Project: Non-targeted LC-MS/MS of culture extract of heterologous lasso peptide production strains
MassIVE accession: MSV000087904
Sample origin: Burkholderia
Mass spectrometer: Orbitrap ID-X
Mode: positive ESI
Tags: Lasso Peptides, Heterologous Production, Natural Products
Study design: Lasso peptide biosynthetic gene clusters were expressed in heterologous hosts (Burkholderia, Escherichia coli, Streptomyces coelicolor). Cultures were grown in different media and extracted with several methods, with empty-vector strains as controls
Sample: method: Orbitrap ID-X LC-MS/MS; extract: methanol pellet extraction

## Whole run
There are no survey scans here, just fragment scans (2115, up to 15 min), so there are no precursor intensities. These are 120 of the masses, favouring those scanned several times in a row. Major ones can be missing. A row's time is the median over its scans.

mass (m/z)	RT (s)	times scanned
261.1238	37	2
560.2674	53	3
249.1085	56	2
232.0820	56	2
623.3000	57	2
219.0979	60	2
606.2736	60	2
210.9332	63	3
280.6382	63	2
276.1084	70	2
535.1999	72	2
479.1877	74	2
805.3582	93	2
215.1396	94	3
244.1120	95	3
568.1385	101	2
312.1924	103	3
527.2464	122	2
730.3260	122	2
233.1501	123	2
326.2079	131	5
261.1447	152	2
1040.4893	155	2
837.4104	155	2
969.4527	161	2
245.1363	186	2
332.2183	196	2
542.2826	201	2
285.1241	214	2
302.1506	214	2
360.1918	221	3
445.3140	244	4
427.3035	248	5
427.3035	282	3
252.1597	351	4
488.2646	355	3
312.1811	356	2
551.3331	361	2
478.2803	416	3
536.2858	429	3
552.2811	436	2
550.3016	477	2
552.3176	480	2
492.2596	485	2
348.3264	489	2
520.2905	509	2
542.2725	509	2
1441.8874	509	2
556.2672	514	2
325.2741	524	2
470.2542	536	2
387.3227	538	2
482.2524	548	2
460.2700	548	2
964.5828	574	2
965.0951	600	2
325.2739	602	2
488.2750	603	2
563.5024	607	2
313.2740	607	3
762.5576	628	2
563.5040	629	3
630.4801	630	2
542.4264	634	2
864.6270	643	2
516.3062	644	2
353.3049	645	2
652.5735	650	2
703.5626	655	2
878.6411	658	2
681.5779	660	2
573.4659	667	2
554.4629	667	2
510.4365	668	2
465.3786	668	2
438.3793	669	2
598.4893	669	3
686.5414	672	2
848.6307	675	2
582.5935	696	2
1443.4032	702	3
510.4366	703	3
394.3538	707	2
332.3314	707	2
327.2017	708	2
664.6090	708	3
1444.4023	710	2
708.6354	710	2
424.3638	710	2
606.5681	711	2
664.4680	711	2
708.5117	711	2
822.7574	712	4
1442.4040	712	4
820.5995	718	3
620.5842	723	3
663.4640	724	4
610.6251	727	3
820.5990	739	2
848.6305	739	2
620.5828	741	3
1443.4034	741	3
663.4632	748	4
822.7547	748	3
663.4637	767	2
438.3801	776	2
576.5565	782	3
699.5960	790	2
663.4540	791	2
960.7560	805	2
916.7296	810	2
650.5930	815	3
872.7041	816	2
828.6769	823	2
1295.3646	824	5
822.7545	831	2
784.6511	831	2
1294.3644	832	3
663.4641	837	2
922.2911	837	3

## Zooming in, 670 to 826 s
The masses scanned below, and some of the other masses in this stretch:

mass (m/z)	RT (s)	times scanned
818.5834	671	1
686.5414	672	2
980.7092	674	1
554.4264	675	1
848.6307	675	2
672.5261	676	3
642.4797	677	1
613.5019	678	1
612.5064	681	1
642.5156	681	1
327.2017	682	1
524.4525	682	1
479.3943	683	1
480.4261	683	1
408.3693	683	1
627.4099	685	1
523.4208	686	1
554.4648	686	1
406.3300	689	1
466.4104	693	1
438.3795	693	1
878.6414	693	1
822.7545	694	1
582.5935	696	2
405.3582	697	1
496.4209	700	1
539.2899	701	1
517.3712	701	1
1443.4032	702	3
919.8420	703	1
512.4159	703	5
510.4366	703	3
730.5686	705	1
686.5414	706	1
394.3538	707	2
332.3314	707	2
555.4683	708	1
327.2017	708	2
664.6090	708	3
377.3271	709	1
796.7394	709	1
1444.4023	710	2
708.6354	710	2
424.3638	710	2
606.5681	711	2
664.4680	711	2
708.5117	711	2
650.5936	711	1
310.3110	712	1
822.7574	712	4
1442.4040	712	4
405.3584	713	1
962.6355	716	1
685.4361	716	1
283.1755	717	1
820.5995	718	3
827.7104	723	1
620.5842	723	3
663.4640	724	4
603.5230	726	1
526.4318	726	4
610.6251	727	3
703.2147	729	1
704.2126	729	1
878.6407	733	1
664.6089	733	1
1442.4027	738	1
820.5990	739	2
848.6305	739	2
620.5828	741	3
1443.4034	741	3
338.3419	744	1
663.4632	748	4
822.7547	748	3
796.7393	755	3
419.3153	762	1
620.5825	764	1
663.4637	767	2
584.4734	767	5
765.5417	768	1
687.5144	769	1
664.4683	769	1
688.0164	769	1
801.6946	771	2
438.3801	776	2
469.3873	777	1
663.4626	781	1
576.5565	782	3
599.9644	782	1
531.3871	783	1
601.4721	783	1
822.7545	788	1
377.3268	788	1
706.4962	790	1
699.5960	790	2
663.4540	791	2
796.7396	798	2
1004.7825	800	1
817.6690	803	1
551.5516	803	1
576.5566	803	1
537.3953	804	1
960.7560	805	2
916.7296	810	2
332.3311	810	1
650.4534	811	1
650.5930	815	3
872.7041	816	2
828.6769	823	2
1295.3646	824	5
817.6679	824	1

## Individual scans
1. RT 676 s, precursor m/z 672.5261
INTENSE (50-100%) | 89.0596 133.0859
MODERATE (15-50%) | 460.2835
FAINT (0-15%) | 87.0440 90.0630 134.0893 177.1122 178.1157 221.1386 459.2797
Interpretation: Likely formula C34H70O11 ([M+NH4]+, ion C34H74NO11+). Class: Organooxygen compounds.
Fragment ions: 459.2797 C20H43O11+ | 177.1122 C8H17O4+ | 133.0859 C6H13O3+ | 89.0596 C4H9O2+ | 87.0440 C4H7O2+
Candidates for C34H70O11 [M+NH4]+, with the chance of each: CCCCCCCCCCCCCCOCCOCCOCCOCCOCCOCCOCCOCCOCCOCCO 28% | CCCCCCCCCCCCC(C)OCCOCCOCCOCCOCCOCCOCCOCCOCCOCCO (in silico) 5% | none of these 67%

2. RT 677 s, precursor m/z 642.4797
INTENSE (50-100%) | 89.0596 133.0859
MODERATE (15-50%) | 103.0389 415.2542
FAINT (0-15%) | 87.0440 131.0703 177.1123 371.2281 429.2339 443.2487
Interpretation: Likely formula C32H64O11 ([M+NH4]+, ion C32H68NO11+). Class: Carboxylic acids and derivatives.
Fragment ions: 443.2487 C19H39O11+ (C13H29N lost) | 429.2339 C18H37O11+ | 415.2542 C18H39O10+ | 371.2281 C16H35O9+ | 177.1123 C8H17O4+ | 133.0859 C6H13O3+ | 131.0703 C6H11O3+ | 103.0389 C4H7O3+ | 89.0596 C4H9O2+ | 87.0440 C4H7O2+
Candidates for C32H64O11 [M+NH4]+, with the chance of each: CCCCCCCCCCCCCCOC(=O)COCCOCCOCCOCCOCCOCCOCCOCCO (in silico) 10% | CCCCCCCCCCOCCOCCOCCOCCOCCOCCOCCOCCOCC(=O)OC(C)(C)C 4% | none of these 86%

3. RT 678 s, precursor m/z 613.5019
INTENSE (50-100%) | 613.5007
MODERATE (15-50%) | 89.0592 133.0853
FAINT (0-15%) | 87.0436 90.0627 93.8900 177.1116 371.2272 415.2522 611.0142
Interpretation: Likely formula C34H70O7 ([M+Na]+, ion C34H70NaO7+). This ion alone may not settle the call.
Fragment ions: 613.5007 C34H70NaO7+ precursor | 87.0436 C4H7O2+

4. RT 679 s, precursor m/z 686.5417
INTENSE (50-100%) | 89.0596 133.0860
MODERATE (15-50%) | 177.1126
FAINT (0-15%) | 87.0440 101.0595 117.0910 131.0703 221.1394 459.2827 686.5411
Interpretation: Likely formula C35H72O11 ([M+NH4]+, ion C35H76NO11+).
Fragment ions: 686.5411 C35H76NO11+ precursor | 177.1126 C8H17O4+ | 133.0860 C6H13O3+ | 117.0910 C6H13O2+ | 101.0595 C5H9O2+ | 89.0596 C4H9O2+ | 87.0440 C4H7O2+
Candidates for C35H72O11 [M+NH4]+, with the chance of each: CCCCCCCCCCCCCCCOCCOCCOCCOCCOCCOCCOCCOCCOCCOCCO 33% | CCCCCCCCCCCCCC(C)OCCOCCOCCOCCOCCOCCOCCOCCOCCOCCO (in silico) 4% | none of these 63%

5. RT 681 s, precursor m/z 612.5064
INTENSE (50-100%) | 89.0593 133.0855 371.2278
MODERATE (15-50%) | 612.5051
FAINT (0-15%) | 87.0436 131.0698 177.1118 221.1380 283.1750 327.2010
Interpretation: Likely formula C32H66O9 ([M+NH4]+, ion C32H70NO9+).
Fragment ions: 612.5051 C32H70NO9+ precursor | 371.2278 C16H35O9+ | 327.2010 C14H31O8+ | 283.1750 C12H27O7+ | 87.0436 C4H7O2+
Candidates for C32H66O9 [M+NH4]+, with the chance of each: CCCCCCCCCCCCCCCCOCCOCCOCCOCCOCCOCCOCCOCCO 49% | CCCCCCCCCCCCCCC(C)OCCOCCOCCOCCOCCOCCOCCOCCO (in silico) 3% | none of these 48%

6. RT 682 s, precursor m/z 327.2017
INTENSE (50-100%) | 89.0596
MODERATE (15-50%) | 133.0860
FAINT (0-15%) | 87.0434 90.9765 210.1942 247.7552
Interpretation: Best structure, with high confidence: heptaethylene glycol, OCCOCCOCCOCCOCCOCCOCCO (C14H30O8, [M+H]+). Class: Organooxygen compounds.
Fragment ions: 133.0860 C6H13O3+ (*CCOCCOCCO) | 89.0596 C4H9O2+ (*CCOCCO)
Candidates for C14H30O8 [M+H]+, with the chance of each: heptaethylene glycol, OCCOCCOCCOCCOCCOCCOCCO 95% | none of these 5%

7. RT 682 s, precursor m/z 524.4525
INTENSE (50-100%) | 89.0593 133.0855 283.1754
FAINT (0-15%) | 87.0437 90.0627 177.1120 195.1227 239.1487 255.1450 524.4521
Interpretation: Likely formula C28H58O7 ([M+NH4]+, ion C28H62NO7+).
Fragment ions: 524.4521 C28H62NO7+ precursor | 283.1754 C12H27O7+ | 239.1487 C10H23O6+ | 195.1227 C8H19O5+ | 87.0437 C4H7O2+
Candidates for C28H58O7 [M+NH4]+, with the chance of each: CCCCCCCCCCCCCCCCOCCOCCOCCOCCOCCOCCO 45% | CCCCCCCCCCCCCCC(C)OCCOCCOCCOCCOCCOCCO (in silico) 4% | none of these 51%

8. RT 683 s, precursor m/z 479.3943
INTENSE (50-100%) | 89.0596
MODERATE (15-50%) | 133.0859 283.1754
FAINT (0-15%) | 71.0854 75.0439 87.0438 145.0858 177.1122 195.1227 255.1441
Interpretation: Likely formula C26H54O7 ([M+H]+, ion C26H55O7+). Class: Organooxygen compounds.
Fragment ions: 283.1754 C12H27O7+ (C14H28 lost) | 255.1441 C10H23O7+ | 195.1227 C8H19O5+ | 145.0858 C7H13O3+ | 71.0854 C5H11+
Candidates for C26H54O7 [M+H]+, with the chance of each: 3,6,9,12,15,18-Hexaoxadotriacontan-1-ol, CCCCCCCCCCCCCCOCCOCCOCCOCCOCCOCCO 29% | CCCCCCCCCCCCC(C)OCCOCCOCCOCCOCCOCCO (in silico) 5% | none of these 66%

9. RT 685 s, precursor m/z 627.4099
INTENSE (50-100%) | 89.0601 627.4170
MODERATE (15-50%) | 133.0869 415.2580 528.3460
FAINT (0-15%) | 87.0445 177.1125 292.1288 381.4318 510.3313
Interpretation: By mass alone: 89.0601 C4H9O2+, 87.0445 C4H7O2+. Often a marker: 89.0601 (polyethylene glycol unit); isomers are possible.

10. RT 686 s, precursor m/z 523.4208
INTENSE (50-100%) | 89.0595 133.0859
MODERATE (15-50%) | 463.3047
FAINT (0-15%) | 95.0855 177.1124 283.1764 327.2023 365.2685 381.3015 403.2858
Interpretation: Likely formula C28H58O8 ([M+H]+, ion C28H59O8+).
Fragment ions: 327.2023 C14H31O8+ (C14H28 lost) | 95.0855 C7H11+
Candidates for C28H58O8 [M+H]+, with the chance of each: CCCCCCCCCCCCCCOCCOCCOCCOCCOCCOCCOCCO 40% | CCCCCCCCCCCCC(C)OCCOCCOCCOCCOCCOCCOCCO (in silico) 4% | none of these 56%

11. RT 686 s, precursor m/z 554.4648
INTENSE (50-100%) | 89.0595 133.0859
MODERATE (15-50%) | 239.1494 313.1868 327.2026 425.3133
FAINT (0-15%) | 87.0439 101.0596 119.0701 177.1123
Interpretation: Likely formula C29H60O8 ([M+NH4]+, ion C29H64NO8+). Class: Glycerolipids.
Fragment ions: 313.1868 C13H29O8+ | 239.1494 C10H23O6+ | 119.0701 C5H11O3+ | 101.0596 C5H9O2+ | 87.0439 C4H7O2+

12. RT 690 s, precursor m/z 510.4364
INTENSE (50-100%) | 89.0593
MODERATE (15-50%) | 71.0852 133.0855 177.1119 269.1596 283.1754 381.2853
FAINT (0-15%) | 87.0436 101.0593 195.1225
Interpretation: Likely formula C27H56O7 ([M+NH4]+, ion C27H60NO7+).
Fragment ions: 381.2853 C19H41O7+ (C8H19N lost) | 283.1754 C12H27O7+ | 269.1596 C11H25O7+ | 195.1225 C8H19O5+ | 101.0593 C5H9O2+ | 87.0436 C4H7O2+ | 71.0852 C5H11+
Candidates for C27H56O7 [M+NH4]+, with the chance of each: CCCCCCCCCCCCCCCOCCOCCOCCOCCOCCOCCO 36% | CCCCCCCCCCCCCC(C)OCCOCCOCCOCCOCCOCCO (in silico) 7% | none of these 57%

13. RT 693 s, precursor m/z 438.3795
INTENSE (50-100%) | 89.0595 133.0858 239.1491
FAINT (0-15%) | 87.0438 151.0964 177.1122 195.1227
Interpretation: Likely formula C23H48O6 ([M+NH4]+, ion C23H52NO6+). Class: Organooxygen compounds.
Fragment ions: 239.1491 C10H23O6+ (C13H29N lost) | 195.1227 C8H19O5+ | 151.0964 C6H15O4+
Candidates for C23H48O6 [M+NH4]+, with the chance of each: 2-[2-[2-[2-(2-tridecoxyethoxy)ethoxy]ethoxy]ethoxy]ethanol, CCCCCCCCCCCCCOCCOCCOCCOCCOCCO 13% | CCCCCCCCCCCC(C)OCCOCCOCCOCCOCCO (in silico) 8% | CCCCCCCC(CCCCC)OCCOCCOCCOCCOCCO 3% | none of these 76%

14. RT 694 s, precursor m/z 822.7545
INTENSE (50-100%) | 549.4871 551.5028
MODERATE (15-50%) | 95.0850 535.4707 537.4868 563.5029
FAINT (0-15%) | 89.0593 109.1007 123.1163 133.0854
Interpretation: [M+NH4]+ of TG 48:1, C51H96O6 (rule-based lipid annotation).
Fragment ions: 563.5029 C36H67O4+ | 551.5028 C35H67O4+ | 549.4871 C35H65O4+ | 537.4868 C34H65O4+ | 535.4707 C34H63O4+ | 123.1163 C9H15+ | 109.1007 C8H13+ | 95.0850 C7H11+

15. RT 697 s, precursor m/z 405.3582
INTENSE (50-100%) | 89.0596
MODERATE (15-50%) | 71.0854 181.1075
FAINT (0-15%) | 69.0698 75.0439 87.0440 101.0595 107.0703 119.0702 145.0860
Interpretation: Likely formula C23H48O5 ([M+H]+, ion C23H49O5+). Class: Glycerolipids.
Fragment ions: 181.1075 C7H17O5+ | 145.0860 C7H13O3+ | 119.0702 C5H11O3+ | 107.0703 C4H11O3+ | 101.0595 C5H9O2+ | 87.0440 C4H7O2+ | 75.0439 C3H7O2+ | 71.0854 C5H11+ | 69.0698 C5H9+
Candidates for C23H48O5 [M+H]+, with the chance of each: CCCCCCCCCCCCCCCCOCC(O)COCCOCCO (in silico) 9% | 3-(3-hexadecoxy-2-methoxypropoxy)propane-1,2-diol, CCCCCCCCCCCCCCCCOCC(COCC(O)CO)OC 3% | 1-octoxy-3-[2-(2-octoxyethoxy)ethoxy]propan-2-ol, CCCCCCCCOCCOCCOCC(O)COCCCCCCCC 3% | none of these 85%

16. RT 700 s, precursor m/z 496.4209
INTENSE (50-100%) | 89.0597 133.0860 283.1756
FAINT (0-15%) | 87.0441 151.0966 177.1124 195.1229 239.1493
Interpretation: Likely formula C26H54O7 ([M+NH4]+, ion C26H58NO7+). Class: Organooxygen compounds.
Fragment ions: 283.1756 C12H27O7+ | 239.1493 C10H23O6+ | 195.1229 C8H19O5+

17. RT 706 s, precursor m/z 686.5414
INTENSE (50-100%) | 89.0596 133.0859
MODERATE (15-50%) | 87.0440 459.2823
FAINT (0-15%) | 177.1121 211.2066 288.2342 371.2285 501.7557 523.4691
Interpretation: Likely formula C35H72O11 ([M+NH4]+, ion C35H76NO11+).
Fragment ions: 371.2285 C16H35O9+ | 177.1121 C8H17O4+ | 133.0859 C6H13O3+ | 89.0596 C4H9O2+ | 87.0440 C4H7O2+
Candidates for C35H72O11 [M+NH4]+, with the chance of each: CCCCCCCCCCCCCCCOCCOCCOCCOCCOCCOCCOCCOCCOCCOCCO 33% | CCCCCCCCCCCCCC(C)OCCOCCOCCOCCOCCOCCOCCOCCOCCOCCO (in silico) 4% | none of these 63%

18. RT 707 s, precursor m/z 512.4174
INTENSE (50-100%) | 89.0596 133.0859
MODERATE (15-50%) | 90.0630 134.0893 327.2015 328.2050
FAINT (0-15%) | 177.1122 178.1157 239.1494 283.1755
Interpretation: Likely formula C26H54O8 ([M+NH4]+, ion C26H58NO8+). Class: Organooxygen compounds.
Fragment ions: 327.2015 C14H31O8+ (C12H27N lost) | 239.1494 C10H23O6+ | 177.1122 C8H17O4+ | 133.0859 C6H13O3+ | 89.0596 C4H9O2+

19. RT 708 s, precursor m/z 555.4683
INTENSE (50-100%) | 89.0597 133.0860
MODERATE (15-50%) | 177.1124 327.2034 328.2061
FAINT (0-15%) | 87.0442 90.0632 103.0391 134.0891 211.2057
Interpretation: Likely formula C29H60O8 ([M+NH4]+, ion C29H64NO8+). What was isolated is the M+1 isotope of that ion.

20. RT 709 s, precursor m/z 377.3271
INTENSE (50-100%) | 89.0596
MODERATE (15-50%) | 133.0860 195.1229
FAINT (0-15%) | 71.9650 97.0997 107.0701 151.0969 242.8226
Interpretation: Likely formula C21H44O5 ([M+H]+, ion C21H45O5+). Class: Organooxygen compounds.
Fragment ions: 195.1229 C8H19O5+ (C13H26 lost) | 151.0969 C6H15O4+ | 107.0701 C4H11O3+
Candidates for C21H44O5 [M+H]+, with the chance of each: 2-[2-[2-(2-tridecoxyethoxy)ethoxy]ethoxy]ethanol, CCCCCCCCCCCCCOCCOCCOCCOCCO 46% | 2-[2-[2-[2-(11-methyldodecoxy)ethoxy]ethoxy]ethoxy]ethanol, CC(C)CCCCCCCCCCOCCOCCOCCOCCO 3% | none of these 51%

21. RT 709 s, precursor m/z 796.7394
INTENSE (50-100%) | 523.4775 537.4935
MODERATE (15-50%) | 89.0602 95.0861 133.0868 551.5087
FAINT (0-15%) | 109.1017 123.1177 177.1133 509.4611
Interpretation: Composition C49H98NO6+; not identified further. A better scan would help confirm this.

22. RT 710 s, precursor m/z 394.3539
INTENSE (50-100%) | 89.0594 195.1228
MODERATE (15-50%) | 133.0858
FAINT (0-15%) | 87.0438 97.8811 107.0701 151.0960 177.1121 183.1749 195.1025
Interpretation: Appears at about the same time as scan 20, and together they fit one molecule, C21H44O5, as [M+H]+ there and [M+NH4]+ here. That would make the ion C21H48NO5+.
Fragment ions: 195.1228 C8H19O5+ (C13H29N lost) | 151.0960 C6H15O4+ | 107.0701 C4H11O3+
Candidates for C21H44O5 [M+NH4]+, with the chance of each: 2-[2-[2-(2-tridecoxyethoxy)ethoxy]ethoxy]ethanol, CCCCCCCCCCCCCOCCOCCOCCOCCO 13% | 2-[2-[2-(2-tridecan-7-yloxyethoxy)ethoxy]ethoxy]ethanol, CCCCCCC(CCCCCC)OCCOCCOCCOCCO 6% | CCCCCCCCCCCC(C)OCCOCCOCCOCCO (in silico) 4% | none of these 77%

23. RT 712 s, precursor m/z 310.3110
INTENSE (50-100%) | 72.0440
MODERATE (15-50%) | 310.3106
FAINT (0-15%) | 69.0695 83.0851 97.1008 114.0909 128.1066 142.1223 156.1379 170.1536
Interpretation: Composition C20H40NO+; not identified further. Class: Fatty Acyls. May be an in-source fragment.
Fragment ions: 310.3106 C20H40NO+ precursor | 156.1379 C9H18NO+ (C11H22 lost) | 142.1223 C8H16NO+ (C12H24 lost) | 128.1066 C7H14NO+ (C13H26 lost) | 114.0909 C6H12NO+ (C14H28 lost) | 83.0851 C6H11+ | 72.0440 C3H6NO+ | 69.0695 C5H9+

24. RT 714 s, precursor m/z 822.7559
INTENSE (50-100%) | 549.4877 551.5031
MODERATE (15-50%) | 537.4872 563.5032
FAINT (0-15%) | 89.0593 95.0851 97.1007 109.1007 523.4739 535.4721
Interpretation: [M+NH4]+ of TG 48:1, C51H96O6 (rule-based lipid annotation). Sum composition; the individual chains are not resolved.
Fragment ions: 563.5032 C36H67O4+ | 551.5031 C35H67O4+ | 549.4877 C35H65O4+ | 537.4872 C34H65O4+ | 535.4721 C34H63O4+ | 523.4739 C33H63O4+ | 109.1007 C8H13+ | 97.1007 C7H13+ | 95.0851 C7H11+

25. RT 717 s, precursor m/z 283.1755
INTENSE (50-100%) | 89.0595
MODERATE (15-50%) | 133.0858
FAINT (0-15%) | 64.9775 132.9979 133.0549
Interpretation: Composition C12H27O7+; not identified further. Class: Organooxygen compounds. May be an in-source fragment.
Fragment ions: 133.0858 C6H13O3+ (C6H14O4 lost) | 89.0595 C4H9O2+ (C8H18O5 lost)

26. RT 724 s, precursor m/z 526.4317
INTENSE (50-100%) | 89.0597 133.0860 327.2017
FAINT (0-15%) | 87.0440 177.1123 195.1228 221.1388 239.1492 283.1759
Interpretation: Likely formula C27H56O8 ([M+NH4]+, ion C27H60NO8+). Class: Organooxygen compounds.
Fragment ions: 327.2017 C14H31O8+ (C13H29N lost) | 283.1759 C12H27O7+ | 239.1492 C10H23O6+
Candidates for C27H56O8 [M+NH4]+, with the chance of each: CCCCCCCCCCCCCOCCOCCOCCOCCOCCOCCOCCO 19% | CCCCCCCCCCCC(C)OCCOCCOCCOCCOCCOCCOCCO (in silico) 10% | none of these 71%

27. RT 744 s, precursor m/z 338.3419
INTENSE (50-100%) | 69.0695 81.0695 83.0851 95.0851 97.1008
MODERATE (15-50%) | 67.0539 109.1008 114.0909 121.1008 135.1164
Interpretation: Lipid FA 22:1 amide (C22H43NO, [M+H]+), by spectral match. Compound class: fatty acid amide.
Fragment ions: 135.1164 C10H15+ | 121.1008 C9H13+ | 114.0909 C6H12NO+ | 109.1008 C8H13+ | 97.1008 C7H13+ | 95.0851 C7H11+ | 83.0851 C6H11+ | 81.0695 C6H9+ | 69.0695 C5H9+ | 67.0539 C5H7+

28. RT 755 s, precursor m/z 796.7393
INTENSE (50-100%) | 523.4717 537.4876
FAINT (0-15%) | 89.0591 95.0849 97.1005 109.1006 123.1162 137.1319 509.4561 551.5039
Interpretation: Level 3: TG 46:0 | C49H94O6 | [M+NH4]+.
Fragment ions: 551.5039 C35H67O4+ | 537.4876 C34H65O4+ | 523.4717 C33H63O4+ | 509.4561 C32H61O4+ | 123.1162 C9H15+ | 109.1006 C8H13+ | 97.1005 C7H13+ | 95.0849 C7H11+

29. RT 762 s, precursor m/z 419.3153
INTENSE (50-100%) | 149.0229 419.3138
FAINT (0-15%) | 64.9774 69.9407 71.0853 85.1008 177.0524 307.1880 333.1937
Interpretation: Likely formula C26H42O4 ([M+H]+, ion C26H43O4+). Class: Benzene and substituted derivatives.
Fragment ions: 419.3138 C26H43O4+ precursor | 149.0229 C8H5O3+ | 85.1008 C6H13+ | 71.0853 C5H11+

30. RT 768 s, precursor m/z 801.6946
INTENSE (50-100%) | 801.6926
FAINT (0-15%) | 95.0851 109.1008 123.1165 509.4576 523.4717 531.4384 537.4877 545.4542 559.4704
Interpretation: Likely formula C49H94O6 ([M+Na]+, ion C49H94NaO6+). Class: Glycerolipids.
Fragment ions: 801.6926 C49H94NaO6+ precursor | 559.4704 C34H64NaO4+ | 545.4542 C33H62NaO4+ | 537.4877 C34H65O4+ | 531.4384 C32H60NaO4+ | 523.4717 C33H63O4+ | 509.4576 C32H61O4+ | 123.1165 C9H15+ | 109.1008 C8H13+ | 95.0851 C7H11+

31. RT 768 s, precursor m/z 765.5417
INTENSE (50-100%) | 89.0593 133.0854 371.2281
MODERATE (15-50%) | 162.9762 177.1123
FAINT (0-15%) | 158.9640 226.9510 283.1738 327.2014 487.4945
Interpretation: By mass alone: 89.0593 C4H9O2+. Often a marker: 89.0593 (polyethylene glycol unit); isomers are possible.

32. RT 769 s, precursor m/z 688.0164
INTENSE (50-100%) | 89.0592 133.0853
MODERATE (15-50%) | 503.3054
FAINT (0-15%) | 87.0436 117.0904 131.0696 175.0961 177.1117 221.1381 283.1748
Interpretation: By mass alone: 89.0592 C4H9O2+, 87.0436 C4H7O2+. Often a marker: 89.0592 (polyethylene glycol unit); isomers are possible.

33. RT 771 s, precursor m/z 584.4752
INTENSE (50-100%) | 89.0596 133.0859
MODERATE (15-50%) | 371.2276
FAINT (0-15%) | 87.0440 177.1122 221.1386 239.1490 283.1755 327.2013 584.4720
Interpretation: Likely formula C30H62O9 ([M+NH4]+, ion C30H66NO9+). Class: Organooxygen compounds.
Fragment ions: 584.4720 C30H66NO9+ precursor | 371.2276 C16H35O9+ | 283.1755 C12H27O7+ | 177.1122 C8H17O4+ | 133.0859 C6H13O3+ | 89.0596 C4H9O2+ | 87.0440 C4H7O2+
Candidates for C30H62O9 [M+NH4]+, with the chance of each: CCCCCCCCCCCCCCOCCOCCOCCOCCOCCOCCOCCOCCO 56% | none of these 44%

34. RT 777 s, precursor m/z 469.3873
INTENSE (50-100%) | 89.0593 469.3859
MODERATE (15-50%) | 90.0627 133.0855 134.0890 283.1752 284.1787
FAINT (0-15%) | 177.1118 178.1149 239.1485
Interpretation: Likely formula C26H54O5 ([M+Na]+, ion C26H54NaO5+). Class: Glycerolipids. This ion alone may not settle the call.

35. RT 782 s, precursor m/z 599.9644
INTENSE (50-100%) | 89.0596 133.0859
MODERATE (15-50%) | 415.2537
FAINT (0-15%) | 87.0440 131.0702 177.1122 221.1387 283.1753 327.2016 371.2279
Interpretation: By mass alone: 133.0859 C6H13O3+, 89.0596 C4H9O2+, 87.0440 C4H7O2+. Often a marker: 133.0859 (polyethylene glycol unit), 89.0596 (polyethylene glycol unit); isomers are possible.

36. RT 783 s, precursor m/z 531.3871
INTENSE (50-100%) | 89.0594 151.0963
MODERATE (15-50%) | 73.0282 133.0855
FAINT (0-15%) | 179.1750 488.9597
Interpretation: Likely formula C27H56O8 ([M+Na]+, ion C27H56NaO8+). Class: Organooxygen compounds. This ion alone may not settle the call.
Fragment ions: 151.0963 C6H15O4+ | 73.0282 C3H5O2+

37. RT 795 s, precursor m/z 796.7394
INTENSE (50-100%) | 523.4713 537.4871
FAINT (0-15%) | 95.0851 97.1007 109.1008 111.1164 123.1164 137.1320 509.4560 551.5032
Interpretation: Lipid: TG 46:0 (C49H94O6, [M+NH4]+). Only the total of carbons and double bonds is known.
Fragment ions: 551.5032 C35H67O4+ | 537.4871 C34H65O4+ | 523.4713 C33H63O4+ | 509.4560 C32H61O4+ | 123.1164 C9H15+ | 109.1008 C8H13+ | 95.0851 C7H11+

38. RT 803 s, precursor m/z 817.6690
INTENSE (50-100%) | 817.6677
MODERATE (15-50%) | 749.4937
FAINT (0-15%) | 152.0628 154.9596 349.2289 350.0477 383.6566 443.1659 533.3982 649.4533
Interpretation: Composition C49H94KO6+; not identified further. This ion alone may not settle the call.

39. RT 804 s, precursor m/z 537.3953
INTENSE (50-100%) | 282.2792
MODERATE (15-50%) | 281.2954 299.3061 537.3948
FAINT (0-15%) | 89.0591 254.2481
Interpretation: Ranked ion formulas (unconfirmed): C27H57N2O6S+, score 0.35.

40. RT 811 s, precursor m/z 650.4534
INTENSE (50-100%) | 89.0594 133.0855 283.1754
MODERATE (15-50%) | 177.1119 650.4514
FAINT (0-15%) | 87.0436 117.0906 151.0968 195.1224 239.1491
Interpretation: By mass alone: 133.0855 C6H13O3+, 89.0594 C4H9O2+. Often a marker: 133.0855 (polyethylene glycol unit), 89.0594 (polyethylene glycol unit); isomers are possible.

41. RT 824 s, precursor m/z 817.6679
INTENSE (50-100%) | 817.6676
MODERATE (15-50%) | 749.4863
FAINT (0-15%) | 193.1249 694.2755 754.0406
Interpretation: Composition C49H94KO6+; not identified further. This ion alone may not settle the call.

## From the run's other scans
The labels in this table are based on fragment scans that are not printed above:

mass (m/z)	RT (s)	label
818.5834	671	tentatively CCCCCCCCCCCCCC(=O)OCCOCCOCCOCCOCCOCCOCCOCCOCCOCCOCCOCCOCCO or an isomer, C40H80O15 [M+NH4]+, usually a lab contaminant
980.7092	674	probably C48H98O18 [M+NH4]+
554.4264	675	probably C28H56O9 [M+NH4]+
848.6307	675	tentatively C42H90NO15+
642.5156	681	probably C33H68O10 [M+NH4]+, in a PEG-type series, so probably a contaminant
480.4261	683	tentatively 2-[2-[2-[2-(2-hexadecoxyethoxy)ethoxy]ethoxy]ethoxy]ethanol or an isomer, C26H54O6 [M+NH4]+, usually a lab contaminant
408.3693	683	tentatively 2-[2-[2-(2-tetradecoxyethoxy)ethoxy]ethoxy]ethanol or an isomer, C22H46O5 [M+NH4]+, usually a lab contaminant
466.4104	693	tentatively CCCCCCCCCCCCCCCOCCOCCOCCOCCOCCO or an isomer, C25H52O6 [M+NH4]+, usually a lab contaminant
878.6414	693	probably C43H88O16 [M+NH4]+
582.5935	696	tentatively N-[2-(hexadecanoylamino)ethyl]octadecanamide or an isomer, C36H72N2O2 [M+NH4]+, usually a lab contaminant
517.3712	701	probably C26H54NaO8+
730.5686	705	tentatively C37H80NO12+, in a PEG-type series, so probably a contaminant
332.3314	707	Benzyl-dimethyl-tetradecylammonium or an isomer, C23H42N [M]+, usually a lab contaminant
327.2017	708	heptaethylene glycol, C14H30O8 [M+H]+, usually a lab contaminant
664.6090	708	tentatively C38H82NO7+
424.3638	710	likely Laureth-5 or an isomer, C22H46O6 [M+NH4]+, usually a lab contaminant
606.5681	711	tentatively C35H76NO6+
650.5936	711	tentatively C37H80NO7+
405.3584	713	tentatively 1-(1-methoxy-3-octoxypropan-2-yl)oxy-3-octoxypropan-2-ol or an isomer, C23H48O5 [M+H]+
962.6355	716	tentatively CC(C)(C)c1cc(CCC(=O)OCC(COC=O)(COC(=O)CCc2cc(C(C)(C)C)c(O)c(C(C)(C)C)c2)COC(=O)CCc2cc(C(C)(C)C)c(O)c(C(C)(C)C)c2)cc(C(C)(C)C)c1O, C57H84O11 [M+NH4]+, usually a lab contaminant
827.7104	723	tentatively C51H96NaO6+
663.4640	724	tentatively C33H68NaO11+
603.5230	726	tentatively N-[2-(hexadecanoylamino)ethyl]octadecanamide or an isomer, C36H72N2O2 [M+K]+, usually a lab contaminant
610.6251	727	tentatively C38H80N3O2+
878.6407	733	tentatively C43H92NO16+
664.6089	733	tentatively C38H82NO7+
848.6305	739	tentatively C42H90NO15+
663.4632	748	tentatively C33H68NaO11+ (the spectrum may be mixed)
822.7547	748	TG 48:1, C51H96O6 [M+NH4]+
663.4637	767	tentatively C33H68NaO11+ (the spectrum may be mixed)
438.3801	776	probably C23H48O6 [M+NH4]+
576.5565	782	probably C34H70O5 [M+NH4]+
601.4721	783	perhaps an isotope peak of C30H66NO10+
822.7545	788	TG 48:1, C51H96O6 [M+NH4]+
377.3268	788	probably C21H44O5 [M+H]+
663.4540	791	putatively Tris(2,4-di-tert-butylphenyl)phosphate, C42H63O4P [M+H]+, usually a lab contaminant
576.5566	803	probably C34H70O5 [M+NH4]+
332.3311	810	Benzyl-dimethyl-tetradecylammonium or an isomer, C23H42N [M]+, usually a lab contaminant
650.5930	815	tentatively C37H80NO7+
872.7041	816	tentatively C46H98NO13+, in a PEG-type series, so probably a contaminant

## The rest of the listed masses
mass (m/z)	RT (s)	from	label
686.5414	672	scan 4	probably C35H72O11 [M+NH4]+, in a PEG-type series, so probably a contaminant
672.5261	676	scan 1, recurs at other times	probably C34H70O11 [M+NH4]+ (perhaps background, or a peak's tail)
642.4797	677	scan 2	probably C32H64O11 [M+NH4]+
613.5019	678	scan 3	probably C34H70O7 [M+Na]+
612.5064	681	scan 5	probably C32H66O9 [M+NH4]+, in a PEG-type series, so probably a contaminant
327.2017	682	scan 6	heptaethylene glycol, C14H30O8 [M+H]+, usually a lab contaminant
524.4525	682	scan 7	probably C28H58O7 [M+NH4]+, in a PEG-type series, so probably a contaminant
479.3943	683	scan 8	probably C26H54O7 [M+H]+, in a PEG-type series, so probably a contaminant
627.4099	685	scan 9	unknown
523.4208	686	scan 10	probably C28H58O8 [M+H]+, in a PEG-type series, so probably a contaminant
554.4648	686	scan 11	probably C29H60O8 [M+NH4]+, in a PEG-type series, so probably a contaminant
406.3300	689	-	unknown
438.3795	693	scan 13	probably C23H48O6 [M+NH4]+
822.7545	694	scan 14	TG 48:1, C51H96O6 [M+NH4]+
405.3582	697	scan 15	probably C23H48O5 [M+H]+
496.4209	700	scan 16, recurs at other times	probably C26H54O7 [M+NH4]+ (perhaps background, or a peak's tail)
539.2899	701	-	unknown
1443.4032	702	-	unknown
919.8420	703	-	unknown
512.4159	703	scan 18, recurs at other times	probably C26H54O8 [M+NH4]+ (perhaps background, or a peak's tail)
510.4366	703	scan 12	probably C27H56O7 [M+NH4]+, in a PEG-type series, so probably a contaminant
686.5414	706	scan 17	probably C35H72O11 [M+NH4]+, in a PEG-type series, so probably a contaminant
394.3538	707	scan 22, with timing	probably [M+NH4]+ of the molecule that gives 377.3271 (C21H44O5)
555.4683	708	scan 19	perhaps an isotope peak of C29H64NO8+
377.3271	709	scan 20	probably C21H44O5 [M+H]+
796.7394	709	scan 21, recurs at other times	probably C49H98NO6+ (perhaps background, or a peak's tail)
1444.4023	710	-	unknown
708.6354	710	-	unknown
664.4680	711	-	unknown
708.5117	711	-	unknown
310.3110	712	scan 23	C20H40NO+
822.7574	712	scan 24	TG 48:1, C51H96O6 [M+NH4]+
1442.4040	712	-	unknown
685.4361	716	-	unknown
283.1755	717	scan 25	C12H27O7+
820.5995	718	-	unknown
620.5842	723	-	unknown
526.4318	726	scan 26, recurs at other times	probably C27H56O8 [M+NH4]+ (perhaps background, or a peak's tail)
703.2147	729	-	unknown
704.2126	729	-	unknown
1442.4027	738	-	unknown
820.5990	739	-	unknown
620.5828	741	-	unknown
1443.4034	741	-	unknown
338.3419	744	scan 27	putatively FA 22:1 amide, C22H43NO [M+H]+, usually a lab contaminant
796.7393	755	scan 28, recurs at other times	TG 46:0, C49H94O6 [M+NH4]+ (perhaps background, or a peak's tail)
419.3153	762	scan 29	probably C26H42O4 [M+H]+
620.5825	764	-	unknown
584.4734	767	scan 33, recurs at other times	probably C30H62O9 [M+NH4]+ (perhaps background, or a peak's tail)
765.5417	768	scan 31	unknown
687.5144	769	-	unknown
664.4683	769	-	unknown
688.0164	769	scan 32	unknown
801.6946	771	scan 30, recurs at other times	probably C49H94O6 [M+Na]+ (perhaps background, or a peak's tail)
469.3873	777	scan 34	probably C26H54O5 [M+Na]+
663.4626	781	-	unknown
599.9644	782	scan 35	unknown
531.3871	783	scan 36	probably C27H56O8 [M+Na]+
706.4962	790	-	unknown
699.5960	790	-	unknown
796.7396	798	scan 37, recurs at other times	TG 46:0, C49H94O6 [M+NH4]+ (perhaps background, or a peak's tail)
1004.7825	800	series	probably an ethoxylated polymer, one of a series with steps of C2H4O
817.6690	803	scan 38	probably C49H94KO6+
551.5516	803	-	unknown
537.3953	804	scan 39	unknown
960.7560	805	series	probably an ethoxylated polymer, one of a series with steps of C2H4O
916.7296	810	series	probably an ethoxylated polymer, one of a series with steps of C2H4O
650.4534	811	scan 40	unknown
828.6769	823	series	probably an ethoxylated polymer, one of a series with steps of C2H4O
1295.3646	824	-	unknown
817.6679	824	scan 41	probably C49H94KO6+

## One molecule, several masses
- At 709 s, 2 masses probably come from one molecule, C21H44O5: 377.3271 [M+H]+ and 394.3538 [M+NH4]+.